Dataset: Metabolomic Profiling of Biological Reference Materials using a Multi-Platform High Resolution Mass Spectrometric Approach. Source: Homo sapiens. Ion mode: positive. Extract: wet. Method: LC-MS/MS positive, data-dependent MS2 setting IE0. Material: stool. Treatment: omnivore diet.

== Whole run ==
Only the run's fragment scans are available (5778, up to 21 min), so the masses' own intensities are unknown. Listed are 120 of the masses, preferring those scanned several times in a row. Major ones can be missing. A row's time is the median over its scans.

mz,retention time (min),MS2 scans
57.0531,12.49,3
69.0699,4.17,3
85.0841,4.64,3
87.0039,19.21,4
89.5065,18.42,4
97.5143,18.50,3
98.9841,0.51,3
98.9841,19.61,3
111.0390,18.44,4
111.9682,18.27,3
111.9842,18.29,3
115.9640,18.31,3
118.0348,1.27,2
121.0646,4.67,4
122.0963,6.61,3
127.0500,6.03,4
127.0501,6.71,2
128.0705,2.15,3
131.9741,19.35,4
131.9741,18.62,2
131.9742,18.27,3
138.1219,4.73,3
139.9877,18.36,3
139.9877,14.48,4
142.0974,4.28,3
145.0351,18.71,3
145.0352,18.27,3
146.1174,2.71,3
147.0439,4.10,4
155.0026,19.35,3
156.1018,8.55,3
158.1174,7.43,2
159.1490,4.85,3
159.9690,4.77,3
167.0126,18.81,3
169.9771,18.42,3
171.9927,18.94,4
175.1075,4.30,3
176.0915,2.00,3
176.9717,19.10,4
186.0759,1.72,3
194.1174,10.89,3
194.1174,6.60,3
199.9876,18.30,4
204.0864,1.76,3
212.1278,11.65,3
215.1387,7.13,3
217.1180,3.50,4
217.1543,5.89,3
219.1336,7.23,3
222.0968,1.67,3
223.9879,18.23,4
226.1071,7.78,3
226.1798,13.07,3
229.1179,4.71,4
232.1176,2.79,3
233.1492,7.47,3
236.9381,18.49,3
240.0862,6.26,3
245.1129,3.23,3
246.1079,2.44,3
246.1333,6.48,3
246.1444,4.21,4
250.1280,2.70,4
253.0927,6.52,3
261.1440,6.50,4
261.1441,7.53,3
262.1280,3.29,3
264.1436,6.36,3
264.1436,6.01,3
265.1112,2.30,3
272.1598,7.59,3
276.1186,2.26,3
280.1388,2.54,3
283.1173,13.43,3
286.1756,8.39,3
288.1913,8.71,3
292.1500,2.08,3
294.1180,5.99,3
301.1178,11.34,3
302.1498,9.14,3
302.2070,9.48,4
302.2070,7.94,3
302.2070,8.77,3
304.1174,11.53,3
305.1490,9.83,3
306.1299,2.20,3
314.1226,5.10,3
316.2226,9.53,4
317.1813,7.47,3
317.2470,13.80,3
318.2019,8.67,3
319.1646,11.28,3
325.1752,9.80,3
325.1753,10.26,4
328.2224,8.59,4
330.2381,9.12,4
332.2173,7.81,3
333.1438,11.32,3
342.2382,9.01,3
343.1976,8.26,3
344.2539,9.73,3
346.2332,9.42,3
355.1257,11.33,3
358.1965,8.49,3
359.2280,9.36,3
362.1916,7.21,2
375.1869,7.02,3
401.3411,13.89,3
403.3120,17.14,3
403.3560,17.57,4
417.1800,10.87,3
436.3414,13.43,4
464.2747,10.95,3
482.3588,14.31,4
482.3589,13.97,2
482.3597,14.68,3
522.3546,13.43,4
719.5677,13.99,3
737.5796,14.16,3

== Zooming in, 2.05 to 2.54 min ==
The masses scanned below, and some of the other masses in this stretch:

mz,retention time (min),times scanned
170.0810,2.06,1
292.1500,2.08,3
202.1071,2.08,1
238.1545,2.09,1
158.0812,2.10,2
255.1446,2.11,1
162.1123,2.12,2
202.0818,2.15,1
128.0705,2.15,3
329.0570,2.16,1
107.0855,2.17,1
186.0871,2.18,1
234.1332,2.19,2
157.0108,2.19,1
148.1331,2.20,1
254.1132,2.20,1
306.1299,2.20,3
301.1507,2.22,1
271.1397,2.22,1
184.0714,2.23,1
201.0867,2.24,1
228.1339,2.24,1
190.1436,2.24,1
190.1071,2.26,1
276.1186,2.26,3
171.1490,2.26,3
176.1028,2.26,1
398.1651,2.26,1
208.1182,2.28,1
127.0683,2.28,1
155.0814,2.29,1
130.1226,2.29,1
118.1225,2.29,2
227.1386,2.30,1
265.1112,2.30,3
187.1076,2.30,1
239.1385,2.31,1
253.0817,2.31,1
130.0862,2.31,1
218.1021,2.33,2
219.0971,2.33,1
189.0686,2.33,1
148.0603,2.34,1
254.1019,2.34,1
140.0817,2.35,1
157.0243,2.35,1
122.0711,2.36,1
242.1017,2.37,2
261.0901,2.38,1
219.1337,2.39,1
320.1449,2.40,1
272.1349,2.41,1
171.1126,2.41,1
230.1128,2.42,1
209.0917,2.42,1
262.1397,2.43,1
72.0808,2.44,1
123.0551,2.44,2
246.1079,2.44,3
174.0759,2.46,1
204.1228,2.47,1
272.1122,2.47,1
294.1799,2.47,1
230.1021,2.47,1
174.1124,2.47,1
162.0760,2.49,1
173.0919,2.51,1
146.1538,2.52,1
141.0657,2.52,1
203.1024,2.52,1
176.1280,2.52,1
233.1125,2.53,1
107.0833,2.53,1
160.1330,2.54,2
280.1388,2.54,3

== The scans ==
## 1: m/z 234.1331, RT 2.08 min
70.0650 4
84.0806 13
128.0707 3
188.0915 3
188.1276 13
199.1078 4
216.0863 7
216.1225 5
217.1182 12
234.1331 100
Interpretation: Likely formula C10H19NO5 ([M+H]+, ion C10H20NO5+). Likely class: Carboxylic acids and derivatives.
Assigned peaks: m/z 70.0650 C4H8N+ loss of C6H12O5; m/z 84.0806 C5H10N+ loss of C5H10O5; m/z 128.0707 C6H10NO2+ loss of C4H10O3; m/z 188.0915 C8H14NO4+ loss of C2H6O; m/z 188.1276 C9H18NO3+ loss of CH2O2; m/z 216.1225 C10H18NO4+ loss of H2O; m/z 234.1331 precursor

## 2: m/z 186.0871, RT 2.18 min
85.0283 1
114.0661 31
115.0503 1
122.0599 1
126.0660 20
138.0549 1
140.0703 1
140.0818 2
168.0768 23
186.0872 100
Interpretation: Ion formula C7H12N3O3+; adduct and structure open.
Assigned peaks: m/z 114.0661 C4H8N3O+ loss of C3H4O2; m/z 126.0660 C5H8N3O+ loss of C2H4O2; m/z 140.0818 C6H10N3O+ loss of CH2O2; m/z 168.0768 C7H10N3O2+ loss of H2O; m/z 186.0872 precursor

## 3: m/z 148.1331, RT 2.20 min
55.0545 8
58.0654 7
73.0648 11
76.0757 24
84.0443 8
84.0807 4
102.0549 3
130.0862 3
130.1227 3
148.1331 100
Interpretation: Likely formula C7H17NO2 ([M+H]+, ion C7H18NO2+).
Assigned peaks: m/z 55.0545 C4H7+; m/z 58.0654 C3H8N+ loss of C4H10O2; m/z 73.0648 C4H9O+ loss of C3H9NO; m/z 76.0757 C3H10NO+ loss of C4H8O; m/z 84.0807 C5H10N+; m/z 130.1227 C7H16NO+ loss of H2O; m/z 148.1331 precursor
Possible structures for C7H17NO2 [M+H]+ (probability): 32% 4-(3-hydroxypropylamino)butan-1-ol, OCCCCNCCCO; 3% 3-(3-hydroxypropylamino)butan-1-ol, CC(CCO)NCCCO; 65% other

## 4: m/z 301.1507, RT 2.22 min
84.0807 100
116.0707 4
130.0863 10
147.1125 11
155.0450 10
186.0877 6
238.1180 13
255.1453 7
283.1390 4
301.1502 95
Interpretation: Likely formula C12H20N4O5 ([M+H]+, ion C12H21N4O5+).
Assigned peaks: m/z 84.0807 C5H10N+; m/z 116.0707 C5H10NO2+ loss of C7H11N3O3; m/z 130.0863 C6H12NO2+ loss of C6H9N3O3; m/z 147.1125 C6H15N2O2+ loss of C6H6N2O3; m/z 155.0450 C6H7N2O3+ loss of C6H14N2O2; m/z 186.0877 C7H12N3O3+ loss of C5H9NO2; m/z 238.1180 C11H16N3O3+ loss of CH5NO2; m/z 255.1453 C11H19N4O3+ loss of CH2O2; m/z 283.1390 C12H19N4O4+ loss of H2O; m/z 301.1502 precursor
Possible structures for C12H20N4O5 [M+H]+ (probability): 12% NC(CCCCNC(=O)CCC1NC(=O)NC1=O)C(=O)O (in silico); 88% other

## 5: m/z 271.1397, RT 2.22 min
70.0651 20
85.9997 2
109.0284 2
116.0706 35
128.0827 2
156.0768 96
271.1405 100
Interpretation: Likely formula C11H18N4O4 ([M+H]+, ion C11H19N4O4+). Likely class: Carboxylic acids and derivatives.
Assigned peaks: m/z 70.0651 C4H8N+; m/z 116.0706 C5H10NO2+ loss of C6H9N3O2; m/z 156.0768 C6H10N3O2+ loss of C5H9NO2; m/z 271.1405 precursor

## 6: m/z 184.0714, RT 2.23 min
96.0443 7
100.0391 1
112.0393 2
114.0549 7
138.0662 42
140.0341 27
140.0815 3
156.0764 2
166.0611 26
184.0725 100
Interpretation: Likely formula C7H9N3O3 ([M+H]+, ion C7H10N3O3+).
Assigned peaks: m/z 96.0443 C5H6NO+ loss of C2H4N2O2; m/z 114.0549 C5H8NO2+ loss of C2H2N2O; m/z 138.0662 C6H8N3O+ loss of CH2O2; m/z 140.0341 C6H6NO3+ loss of CH4N2; m/z 140.0815 C6H10N3O+ loss of CO2; m/z 166.0611 C7H8N3O2+ loss of H2O; m/z 184.0725 precursor

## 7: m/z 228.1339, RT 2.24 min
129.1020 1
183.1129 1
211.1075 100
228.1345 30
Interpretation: Likely formula C10H17N3O3 ([M+H]+, ion C10H18N3O3+).
Assigned peaks: m/z 211.1075 C10H15N2O3+ loss of NH3; m/z 228.1345 precursor

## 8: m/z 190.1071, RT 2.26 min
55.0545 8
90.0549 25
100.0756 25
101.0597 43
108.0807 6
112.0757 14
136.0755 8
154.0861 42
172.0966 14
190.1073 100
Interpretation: Ion formula C8H16NO4+; adduct and structure open.
Assigned peaks: m/z 55.0545 C4H7+ loss of C4H9NO4; m/z 90.0549 C3H8NO2+ loss of C5H8O2; m/z 100.0756 C5H10NO+ loss of C3H6O3; m/z 101.0597 C5H9O2+ loss of C3H7NO2; m/z 108.0807 C7H10N+; m/z 112.0757 C6H10NO+ loss of C2H6O3; m/z 136.0755 C8H10NO+ loss of 3 H2O; m/z 154.0861 C8H12NO2+ loss of 2 H2O; m/z 172.0966 C8H14NO3+ loss of H2O; m/z 190.1073 precursor

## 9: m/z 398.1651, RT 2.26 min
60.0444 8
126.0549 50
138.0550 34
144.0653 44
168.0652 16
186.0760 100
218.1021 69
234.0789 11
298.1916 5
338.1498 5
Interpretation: Ion formula C15H28NO11+; adduct and structure open. Likely class: Organooxygen compounds.
Assigned peaks: m/z 60.0444 C2H6NO+; m/z 126.0549 C6H8NO2+; m/z 138.0550 C7H8NO2+; m/z 144.0653 C6H10NO3+; m/z 168.0652 C8H10NO3+; m/z 186.0760 C8H12NO4+; m/z 218.1021 C9H16NO5+ loss of C6H12O6

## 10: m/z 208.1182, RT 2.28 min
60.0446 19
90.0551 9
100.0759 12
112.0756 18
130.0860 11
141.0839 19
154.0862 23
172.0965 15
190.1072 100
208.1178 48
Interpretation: Likely formula C8H17NO5 ([M+H]+, ion C8H18NO5+).
Assigned peaks: m/z 60.0446 C2H6NO+ loss of C6H12O4; m/z 90.0551 C3H8NO2+ loss of C5H10O3; m/z 100.0759 C5H10NO+ loss of C3H8O4; m/z 112.0756 C6H10NO+; m/z 130.0860 C6H12NO2+ loss of C2H6O3; m/z 154.0862 C8H12NO2+ loss of 3 H2O; m/z 172.0965 C8H14NO3+ loss of 2 H2O; m/z 190.1072 C8H16NO4+ loss of H2O; m/z 208.1178 precursor

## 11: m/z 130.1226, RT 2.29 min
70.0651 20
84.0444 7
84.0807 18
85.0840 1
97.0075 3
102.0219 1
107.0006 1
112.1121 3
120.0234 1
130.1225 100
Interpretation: Likely formula C7H15NO ([M+H]+, ion C7H16NO+).
Assigned peaks: m/z 70.0651 C4H8N+ loss of C3H8O; m/z 84.0807 C5H10N+ loss of C2H6O; m/z 112.1121 C7H14N+ loss of H2O; m/z 130.1225 precursor

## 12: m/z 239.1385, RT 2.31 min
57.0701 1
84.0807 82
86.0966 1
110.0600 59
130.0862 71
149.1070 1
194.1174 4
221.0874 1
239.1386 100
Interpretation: Likely formula C12H18N2O3 ([M+H]+, ion C12H19N2O3+).
Assigned peaks: m/z 84.0807 C5H10N+ loss of C7H9NO3; m/z 110.0600 C6H8NO+ loss of C6H11NO2; m/z 130.0862 C6H12NO2+ loss of C6H7NO; m/z 194.1174 C11H16NO2+ loss of CH3NO; m/z 239.1386 precursor
Possible structures for C12H18N2O3 [M+H]+ (probability): 14% 2-amino-6-(2-methyl-4-oxopyridin-1-yl)hexanoic acid, Cc1cc(=O)ccn1CCCCC(N)C(=O)O; 3% NC(CCCCNc1ccc(O)cc1)C(=O)O (in silico); 83% other

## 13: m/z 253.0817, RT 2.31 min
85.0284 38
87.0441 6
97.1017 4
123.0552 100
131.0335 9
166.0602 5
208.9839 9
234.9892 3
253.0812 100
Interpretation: Likely formula C11H13N2O5 ([M]+, ion C11H13N2O5+).
Assigned peaks: m/z 85.0284 C4H5O2+ loss of C7H8N2O3; m/z 87.0441 C4H7O2+ loss of C7H6N2O3; m/z 123.0552 C6H7N2O+ loss of C5H6O4; m/z 131.0335 C5H7O4+ loss of C6H6N2O; m/z 253.0812 precursor
Possible structures for C11H13N2O5 [M]+ (probability): 17% NC(=O)c1ccc[n+](C(CCC(=O)O)C(=O)O)c1 (in silico); 83% other

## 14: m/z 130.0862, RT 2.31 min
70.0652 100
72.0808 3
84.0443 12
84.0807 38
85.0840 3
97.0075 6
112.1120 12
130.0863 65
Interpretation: Likely formula C6H11NO2 ([M+H]+, ion C6H12NO2+). Likely class: Carboxylic acids and derivatives.
Assigned peaks: m/z 70.0652 C4H8N+ loss of C2H4O2; m/z 84.0443 C4H6NO+ loss of C2H6O; m/z 84.0807 C5H10N+ loss of CH2O2; m/z 130.0863 precursor
Possible structures for C6H11NO2 [M+H]+ (probability): 17% Pipecolic acid, O=C(O)C1CCCCN1; 4% N-Methyl-L-proline, CN1CCCC1C(=O)O; 79% other

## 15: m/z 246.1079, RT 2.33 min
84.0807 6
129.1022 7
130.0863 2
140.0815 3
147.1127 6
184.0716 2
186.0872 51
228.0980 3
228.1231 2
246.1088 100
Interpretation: Tentative composition C9H16N3O5+.
Assigned peaks: m/z 84.0807 C5H10N+ loss of C4H6N2O5; m/z 129.1022 C6H13N2O+ loss of C3H3NO4; m/z 130.0863 C6H12NO2+ loss of C3H4N2O3; m/z 140.0815 C6H10N3O+ loss of C3H6O4; m/z 147.1127 C6H15N2O2+ loss of C3HNO3; m/z 184.0716 C7H10N3O3+ loss of C2H6O2; m/z 186.0872 C7H12N3O3+ loss of C2H4O2; m/z 228.0980 C9H14N3O4+ loss of H2O; m/z 246.1088 precursor

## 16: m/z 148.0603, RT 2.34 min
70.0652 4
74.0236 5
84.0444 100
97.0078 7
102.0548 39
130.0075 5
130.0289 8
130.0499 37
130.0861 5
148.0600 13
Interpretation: Ion formula C5H10NO4+; adduct and structure open. Likely class: Carboxylic acids and derivatives. Possibly formed in the source.
Assigned peaks: m/z 70.0652 C4H8N+ loss of CH2O4; m/z 74.0236 C2H4NO2+ loss of C3H6O2; m/z 84.0444 C4H6NO+ loss of CH2O2 + H2O; m/z 102.0548 C4H8NO2+ loss of CH2O2; m/z 130.0499 C5H8NO3+ loss of H2O; m/z 148.0600 precursor

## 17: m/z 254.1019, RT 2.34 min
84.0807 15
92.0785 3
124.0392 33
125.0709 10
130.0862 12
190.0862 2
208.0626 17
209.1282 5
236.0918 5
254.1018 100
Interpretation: Tentative composition C12H16NO5+.
Assigned peaks: m/z 84.0807 C5H10N+ loss of C7H6O5; m/z 124.0392 C6H6NO2+ loss of C6H10O3; m/z 130.0862 C6H12NO2+ loss of C6H4O3; m/z 190.0862 C11H12NO2+ loss of CH2O2 + H2O; m/z 236.0918 C12H14NO4+ loss of H2O; m/z 254.1018 precursor
Possible structures for C12H15NO5 [M+H]+ (probability): 10% CCOCC1COc2cc(C(=O)O)c(N)cc2O1; 4% CC(O)C(O)C1=CCCC(=C2C(=O)CNC2=O)O1 (in silico); 86% other

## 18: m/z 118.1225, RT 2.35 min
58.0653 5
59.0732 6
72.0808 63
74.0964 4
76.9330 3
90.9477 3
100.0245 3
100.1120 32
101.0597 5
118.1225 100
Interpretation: Ion formula C6H16NO+; adduct and structure open. Likely class: Organonitrogen compounds.
Assigned peaks: m/z 58.0653 C3H8N+ loss of C3H8O; m/z 72.0808 C4H10N+ loss of C2H6O; m/z 74.0964 C4H12N+ loss of C2H4O; m/z 100.1120 C6H14N+ loss of H2O; m/z 118.1225 precursor
Possible structures for C6H15NO [M+H]+ (probability): 33% N,N-Diethylethanolamine, CCN(CC)CCO; 67% other

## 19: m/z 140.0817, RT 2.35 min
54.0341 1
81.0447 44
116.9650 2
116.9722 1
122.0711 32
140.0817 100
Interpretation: [M+H]+ of C6H9N3O, probably 4-Amino-5-hydroxymethyl-2-methylpyrimidine, Cc1ncc(CO)c(=N)[nH]1. Likely class: Diazines.
Assigned peaks: m/z 81.0447 C4H5N2+ loss of C2H5NO; m/z 122.0711 C6H8N3+ loss of H2O; m/z 140.0817 precursor
Possible structures for C6H9N3O [M+H]+ (probability): 80% 4-Amino-5-hydroxymethyl-2-methylpyrimidine, Cc1ncc(CO)c(=N)[nH]1; 20% other

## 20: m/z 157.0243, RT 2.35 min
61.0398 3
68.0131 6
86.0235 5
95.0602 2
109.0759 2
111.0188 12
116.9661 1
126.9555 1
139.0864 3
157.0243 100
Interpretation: Likely formula C5H4N2O4 ([M+H]+, ion C5H5N2O4+). Likely class: Diazines.
Assigned peaks: m/z 68.0131 C3H2NO+ loss of C2H3NO3; m/z 86.0235 C3H4NO2+ loss of C2HNO2; m/z 111.0188 C4H3N2O2+ loss of CH2O2; m/z 157.0243 precursor
Possible structures for C5H4N2O4 [M+H]+ (probability): 36% Orotic acid, O=C(O)c1cc(O)nc(O)n1; 7% 5-hydroxy-6-oxo-1H-pyrimidine-2-carboxylic acid, O=C(O)c1ncc(O)c(=O)[nH]1; 3% 4,6-dioxo-1H-pyrimidine-2-carboxylic acid, O=C1CC(=O)NC(C(=O)O)=N1 (in silico); 54% other

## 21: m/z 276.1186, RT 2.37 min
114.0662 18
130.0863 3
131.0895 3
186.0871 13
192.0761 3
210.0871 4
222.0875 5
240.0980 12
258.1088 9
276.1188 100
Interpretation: Ion formula C10H18N3O6+; adduct and structure open.
Assigned peaks: m/z 114.0662 C4H8N3O+ loss of C6H10O5; m/z 130.0863 C6H12NO2+ loss of C4H6N2O4; m/z 186.0871 C7H12N3O3+ loss of C3H6O3; m/z 192.0761 C9H10N3O2+; m/z 210.0871 C9H12N3O3+; m/z 222.0875 C10H12N3O3+ loss of 3 H2O; m/z 240.0980 C10H14N3O4+ loss of 2 H2O; m/z 258.1088 C10H16N3O5+ loss of H2O; m/z 276.1188 precursor

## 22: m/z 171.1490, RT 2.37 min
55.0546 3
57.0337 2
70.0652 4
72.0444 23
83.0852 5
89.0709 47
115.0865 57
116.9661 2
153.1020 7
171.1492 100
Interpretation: Likely formula C9H18N2O ([M+H]+, ion C9H19N2O+).
Assigned peaks: m/z 55.0546 C4H7+ loss of C5H12N2O; m/z 57.0337 C3H5O+ loss of C6H14N2; m/z 70.0652 C4H8N+ loss of C5H11NO; m/z 72.0444 C3H6NO+ loss of C6H13N; m/z 83.0852 C6H11+ loss of C3H8N2O; m/z 89.0709 C3H9N2O+ loss of C6H10; m/z 115.0865 C5H11N2O+ loss of C4H8; m/z 171.1492 precursor
Possible structures for C9H18N2O [M+H]+ (probability): 20% 3-Cyclohexyl-1,1-dimethylurea, CN(C)C(=O)NC1CCCCC1; 80% other

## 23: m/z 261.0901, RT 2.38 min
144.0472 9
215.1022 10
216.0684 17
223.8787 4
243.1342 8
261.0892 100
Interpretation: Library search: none. Formula candidates: C10H17N2O4S+, score 0.71. The first would be C10H16N2O4S as [M+H]+. Assuming C10H17N2O4S+: fragment formulas: 216.0684 C9H14NO3S+, 215.1022 C9H15N2O4+, 144.0472 C6H10NOS+. Precursor loses CH3NO to 216.0684.

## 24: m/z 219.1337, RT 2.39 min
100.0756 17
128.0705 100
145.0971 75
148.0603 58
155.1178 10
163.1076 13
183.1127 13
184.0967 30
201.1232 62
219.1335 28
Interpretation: Likely formula C9H18N2O4 ([M+H]+, ion C9H19N2O4+). Likely class: Carboxylic acids and derivatives.
Assigned peaks: m/z 100.0756 C5H10NO+ loss of C4H9NO3; m/z 128.0705 C6H10NO2+ loss of C3H9NO2; m/z 145.0971 C6H13N2O2+ loss of C3H6O2; m/z 148.0603 C5H10NO4+ loss of C4H9N; m/z 155.1178 C8H15N2O+ loss of CH2O2 + H2O; m/z 163.1076 C6H15N2O3+ loss of C3H4O; m/z 183.1127 C9H15N2O2+ loss of 2 H2O; m/z 184.0967 C9H14NO3+ loss of H2O + NH3; m/z 201.1232 C9H17N2O3+ loss of H2O; m/z 219.1335 precursor

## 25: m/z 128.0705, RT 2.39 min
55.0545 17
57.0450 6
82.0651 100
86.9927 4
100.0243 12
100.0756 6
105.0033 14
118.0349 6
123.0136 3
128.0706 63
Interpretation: Likely formula C6H9NO2 ([M+H]+, ion C6H10NO2+).
Assigned peaks: m/z 55.0545 C4H7+ loss of C2H3NO2; m/z 82.0651 C5H8N+ loss of CH2O2; m/z 100.0756 C5H10NO+ loss of CO

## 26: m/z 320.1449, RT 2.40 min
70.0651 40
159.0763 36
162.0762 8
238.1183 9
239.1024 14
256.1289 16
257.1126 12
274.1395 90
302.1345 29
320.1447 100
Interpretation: Likely formula C12H21N3O7 ([M+H]+, ion C12H22N3O7+). Likely class: Carboxylic acids and derivatives.
Assigned peaks: m/z 70.0651 C4H8N+; m/z 159.0763 C6H11N2O3+ loss of C6H11NO4; m/z 162.0762 C6H12NO4+ loss of C6H10N2O3; m/z 238.1183 C11H16N3O3+; m/z 239.1024 C11H15N2O4+; m/z 256.1289 C11H18N3O4+ loss of CH2O2 + H2O; m/z 257.1126 C11H17N2O5+ loss of CH5NO2; m/z 274.1395 C11H20N3O5+ loss of CH2O2; m/z 302.1345 C12H20N3O6+ loss of H2O; m/z 320.1447 precursor

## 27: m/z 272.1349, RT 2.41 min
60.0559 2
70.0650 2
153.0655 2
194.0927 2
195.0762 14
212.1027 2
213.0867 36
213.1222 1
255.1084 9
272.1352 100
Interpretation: Likely formula C10H17N5O4 ([M+H]+, ion C10H18N5O4+). Likely class: Carboxylic acids and derivatives.
Assigned peaks: m/z 70.0650 C4H8N+; m/z 153.0655 C7H9N2O2+ loss of C3H9N3O2; m/z 194.0927 C9H12N3O2+ loss of CH6N2O2; m/z 195.0762 C9H11N2O3+ loss of CH7N3O; m/z 212.1027 C9H14N3O3+ loss of CH4N2O; m/z 213.0867 C9H13N2O4+ loss of CH5N3; m/z 255.1084 C10H15N4O4+ loss of NH3; m/z 272.1352 precursor
Possible structures for C10H17N5O4 [M+H]+ (probability): 30% cyclo(L-arginyl-aspartyl), N=C(N)NCCCC1NC(=O)C(CC(=O)O)NC1=O; 70% other

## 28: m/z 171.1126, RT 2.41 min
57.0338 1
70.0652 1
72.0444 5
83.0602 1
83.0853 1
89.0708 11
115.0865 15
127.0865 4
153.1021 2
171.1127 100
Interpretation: Ion formula C8H15N2O2+; adduct and structure open.
Assigned peaks: m/z 57.0338 C3H5O+ loss of C5H10N2O; m/z 70.0652 C4H8N+ loss of C4H7NO2; m/z 72.0444 C3H6NO+ loss of C5H9NO; m/z 83.0602 C4H7N2+ loss of C4H8O2; m/z 83.0853 C6H11+ loss of C2H4N2O2; m/z 89.0708 C3H9N2O+ loss of C5H6O; m/z 115.0865 C5H11N2O+ loss of C3H4O; m/z 127.0865 C6H11N2O+ loss of C2H4O; m/z 153.1021 C8H13N2O+ loss of H2O; m/z 171.1127 precursor

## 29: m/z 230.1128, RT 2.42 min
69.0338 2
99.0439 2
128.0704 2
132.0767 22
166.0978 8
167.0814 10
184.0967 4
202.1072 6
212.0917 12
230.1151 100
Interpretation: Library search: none. No formula scored well. Precursor loses CH2O2 + H2O to 166.0978. Low-mass fragments fit 167.0814 C8H11N2O2+, 128.0704 C6H10NO2+, 99.0439 C5H7O2+, 69.0338 C4H5O+.

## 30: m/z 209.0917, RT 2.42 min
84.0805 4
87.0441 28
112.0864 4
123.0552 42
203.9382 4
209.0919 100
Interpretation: [M]+ of C10H13N2O3, probably 4-(3-carbamoylpyridin-1-ium-1-yl)butanoic acid, NC(=O)c1ccc[n+](CCCC(=O)O)c1.
Assigned peaks: m/z 84.0805 C5H10N+ loss of C5H3NO3; m/z 87.0441 C4H7O2+ loss of C6H6N2O; m/z 123.0552 C6H7N2O+ loss of C4H6O2; m/z 209.0919 precursor
Possible structures for C10H13N2O3 [M]+ (probability): 71% 4-(3-carbamoylpyridin-1-ium-1-yl)butanoic acid, NC(=O)c1ccc[n+](CCCC(=O)O)c1; 29% other

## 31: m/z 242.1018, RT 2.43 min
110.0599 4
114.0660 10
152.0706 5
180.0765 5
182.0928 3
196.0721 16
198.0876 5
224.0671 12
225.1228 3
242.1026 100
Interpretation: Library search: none. No formula scored well. Precursor loses C5H8O4 to 110.0599. Low-mass fragments fit 152.0706 C8H10NO2+, 114.0660 C4H8N3O+, 110.0599 C6H8NO+.

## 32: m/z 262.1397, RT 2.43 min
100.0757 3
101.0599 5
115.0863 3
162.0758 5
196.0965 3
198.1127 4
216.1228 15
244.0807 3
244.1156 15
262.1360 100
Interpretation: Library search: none. No formula scored well. Low-mass fragments fit 115.0863 C5H11N2O+, 101.0599 C5H9O2+, 100.0757 C5H10NO+.

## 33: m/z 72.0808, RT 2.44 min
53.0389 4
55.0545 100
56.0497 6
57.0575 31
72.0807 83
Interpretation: Ion formula C4H10N+; adduct and structure open.
Assigned peaks: m/z 55.0545 C4H7+ loss of NH3; m/z 56.0497 C3H6N+ loss of CH4; m/z 72.0807 precursor

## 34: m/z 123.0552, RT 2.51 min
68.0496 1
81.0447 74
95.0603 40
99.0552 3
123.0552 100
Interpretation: [M+H-H2O]+ of C6H8N2O2, probably imidazole propionate, O=C(O)CCc1c[nH]cn1. Likely class: Azoles.
Assigned peaks: m/z 81.0447 C4H5N2+ loss of C2H2O; m/z 95.0603 C5H7N2+ loss of CO; m/z 123.0552 precursor
Possible structures for C6H8N2O2 [M+H-H2O]+ (probability): 81% imidazole propionate, O=C(O)CCc1c[nH]cn1; 19% other

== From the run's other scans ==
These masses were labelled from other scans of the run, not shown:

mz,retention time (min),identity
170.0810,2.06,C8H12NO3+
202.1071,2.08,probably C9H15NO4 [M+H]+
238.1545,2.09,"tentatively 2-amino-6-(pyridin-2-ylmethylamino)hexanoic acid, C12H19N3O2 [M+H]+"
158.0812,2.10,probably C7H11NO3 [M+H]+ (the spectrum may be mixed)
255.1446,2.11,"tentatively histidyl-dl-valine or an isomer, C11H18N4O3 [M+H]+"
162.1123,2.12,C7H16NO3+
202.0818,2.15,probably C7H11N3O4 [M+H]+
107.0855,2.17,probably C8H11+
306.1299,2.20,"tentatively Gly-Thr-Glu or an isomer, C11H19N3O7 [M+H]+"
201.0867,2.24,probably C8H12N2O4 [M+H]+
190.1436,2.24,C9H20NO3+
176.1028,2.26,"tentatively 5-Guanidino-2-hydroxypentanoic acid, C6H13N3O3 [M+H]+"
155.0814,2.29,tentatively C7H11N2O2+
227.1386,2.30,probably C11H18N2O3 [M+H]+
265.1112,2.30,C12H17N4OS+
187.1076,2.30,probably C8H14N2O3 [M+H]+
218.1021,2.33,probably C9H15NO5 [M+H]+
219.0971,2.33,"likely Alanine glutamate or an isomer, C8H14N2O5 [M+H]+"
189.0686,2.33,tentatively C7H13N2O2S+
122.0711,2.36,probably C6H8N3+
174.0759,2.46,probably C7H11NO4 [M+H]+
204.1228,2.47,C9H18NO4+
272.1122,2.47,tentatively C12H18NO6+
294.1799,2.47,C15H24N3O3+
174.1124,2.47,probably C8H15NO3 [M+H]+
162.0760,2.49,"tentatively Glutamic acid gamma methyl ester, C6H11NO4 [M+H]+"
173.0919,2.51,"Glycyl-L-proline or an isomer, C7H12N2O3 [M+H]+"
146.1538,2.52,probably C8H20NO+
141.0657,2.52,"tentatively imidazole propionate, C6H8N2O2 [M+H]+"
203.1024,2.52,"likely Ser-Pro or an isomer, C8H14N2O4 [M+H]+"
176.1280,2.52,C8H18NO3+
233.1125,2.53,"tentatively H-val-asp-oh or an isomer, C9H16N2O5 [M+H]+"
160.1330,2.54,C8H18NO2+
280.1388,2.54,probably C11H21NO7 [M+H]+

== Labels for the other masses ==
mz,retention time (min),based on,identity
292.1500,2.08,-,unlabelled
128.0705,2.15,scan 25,probably C6H9NO2 [M+H]+
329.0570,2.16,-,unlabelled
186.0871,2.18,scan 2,C7H12N3O3+
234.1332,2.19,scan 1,probably C10H19NO5 [M+H]+
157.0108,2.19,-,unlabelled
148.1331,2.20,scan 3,probably C7H17NO2 [M+H]+
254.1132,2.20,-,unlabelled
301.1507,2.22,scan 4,probably C12H20N4O5 [M+H]+
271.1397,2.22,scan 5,probably C11H18N4O4 [M+H]+
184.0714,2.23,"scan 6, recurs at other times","probably C7H9N3O3 [M+H]+ (perhaps background, or a peak's tail)"
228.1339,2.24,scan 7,probably C10H17N3O3 [M+H]+
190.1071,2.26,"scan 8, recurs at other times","C8H16NO4+ (perhaps background, or a peak's tail)"
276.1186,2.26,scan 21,C10H18N3O6+
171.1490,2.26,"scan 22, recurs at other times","probably C9H18N2O [M+H]+ (perhaps background, or a peak's tail)"
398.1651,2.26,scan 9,C15H28NO11+
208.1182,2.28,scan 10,probably C8H17NO5 [M+H]+
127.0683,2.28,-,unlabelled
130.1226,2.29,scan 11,probably C7H15NO [M+H]+
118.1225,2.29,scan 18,C6H16NO+
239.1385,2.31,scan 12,probably C12H18N2O3 [M+H]+
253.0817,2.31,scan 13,probably C11H13N2O5 [M]+
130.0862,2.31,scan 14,probably C6H11NO2 [M+H]+
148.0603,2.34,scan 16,C5H10NO4+
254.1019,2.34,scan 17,tentatively C12H16NO5+
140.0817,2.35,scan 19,"likely 4-Amino-5-hydroxymethyl-2-methylpyrimidine, C6H9N3O [M+H]+"
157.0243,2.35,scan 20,probably C5H4N2O4 [M+H]+
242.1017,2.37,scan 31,unlabelled
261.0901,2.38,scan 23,unlabelled
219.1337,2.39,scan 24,probably C9H18N2O4 [M+H]+
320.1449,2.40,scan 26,probably C12H21N3O7 [M+H]+
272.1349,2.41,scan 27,probably C10H17N5O4 [M+H]+
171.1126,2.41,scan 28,C8H15N2O2+
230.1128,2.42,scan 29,unlabelled
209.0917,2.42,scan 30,"likely 4-(3-carbamoylpyridin-1-ium-1-yl)butanoic acid, C10H13N2O3 [M]+"
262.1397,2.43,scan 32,unlabelled
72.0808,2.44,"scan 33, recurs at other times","C4H10N+ (perhaps background, or a peak's tail)"
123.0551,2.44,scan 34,"likely imidazole propionate, C6H8N2O2 [M+H-H2O]+"
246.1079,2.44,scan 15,tentatively C9H16N3O5+
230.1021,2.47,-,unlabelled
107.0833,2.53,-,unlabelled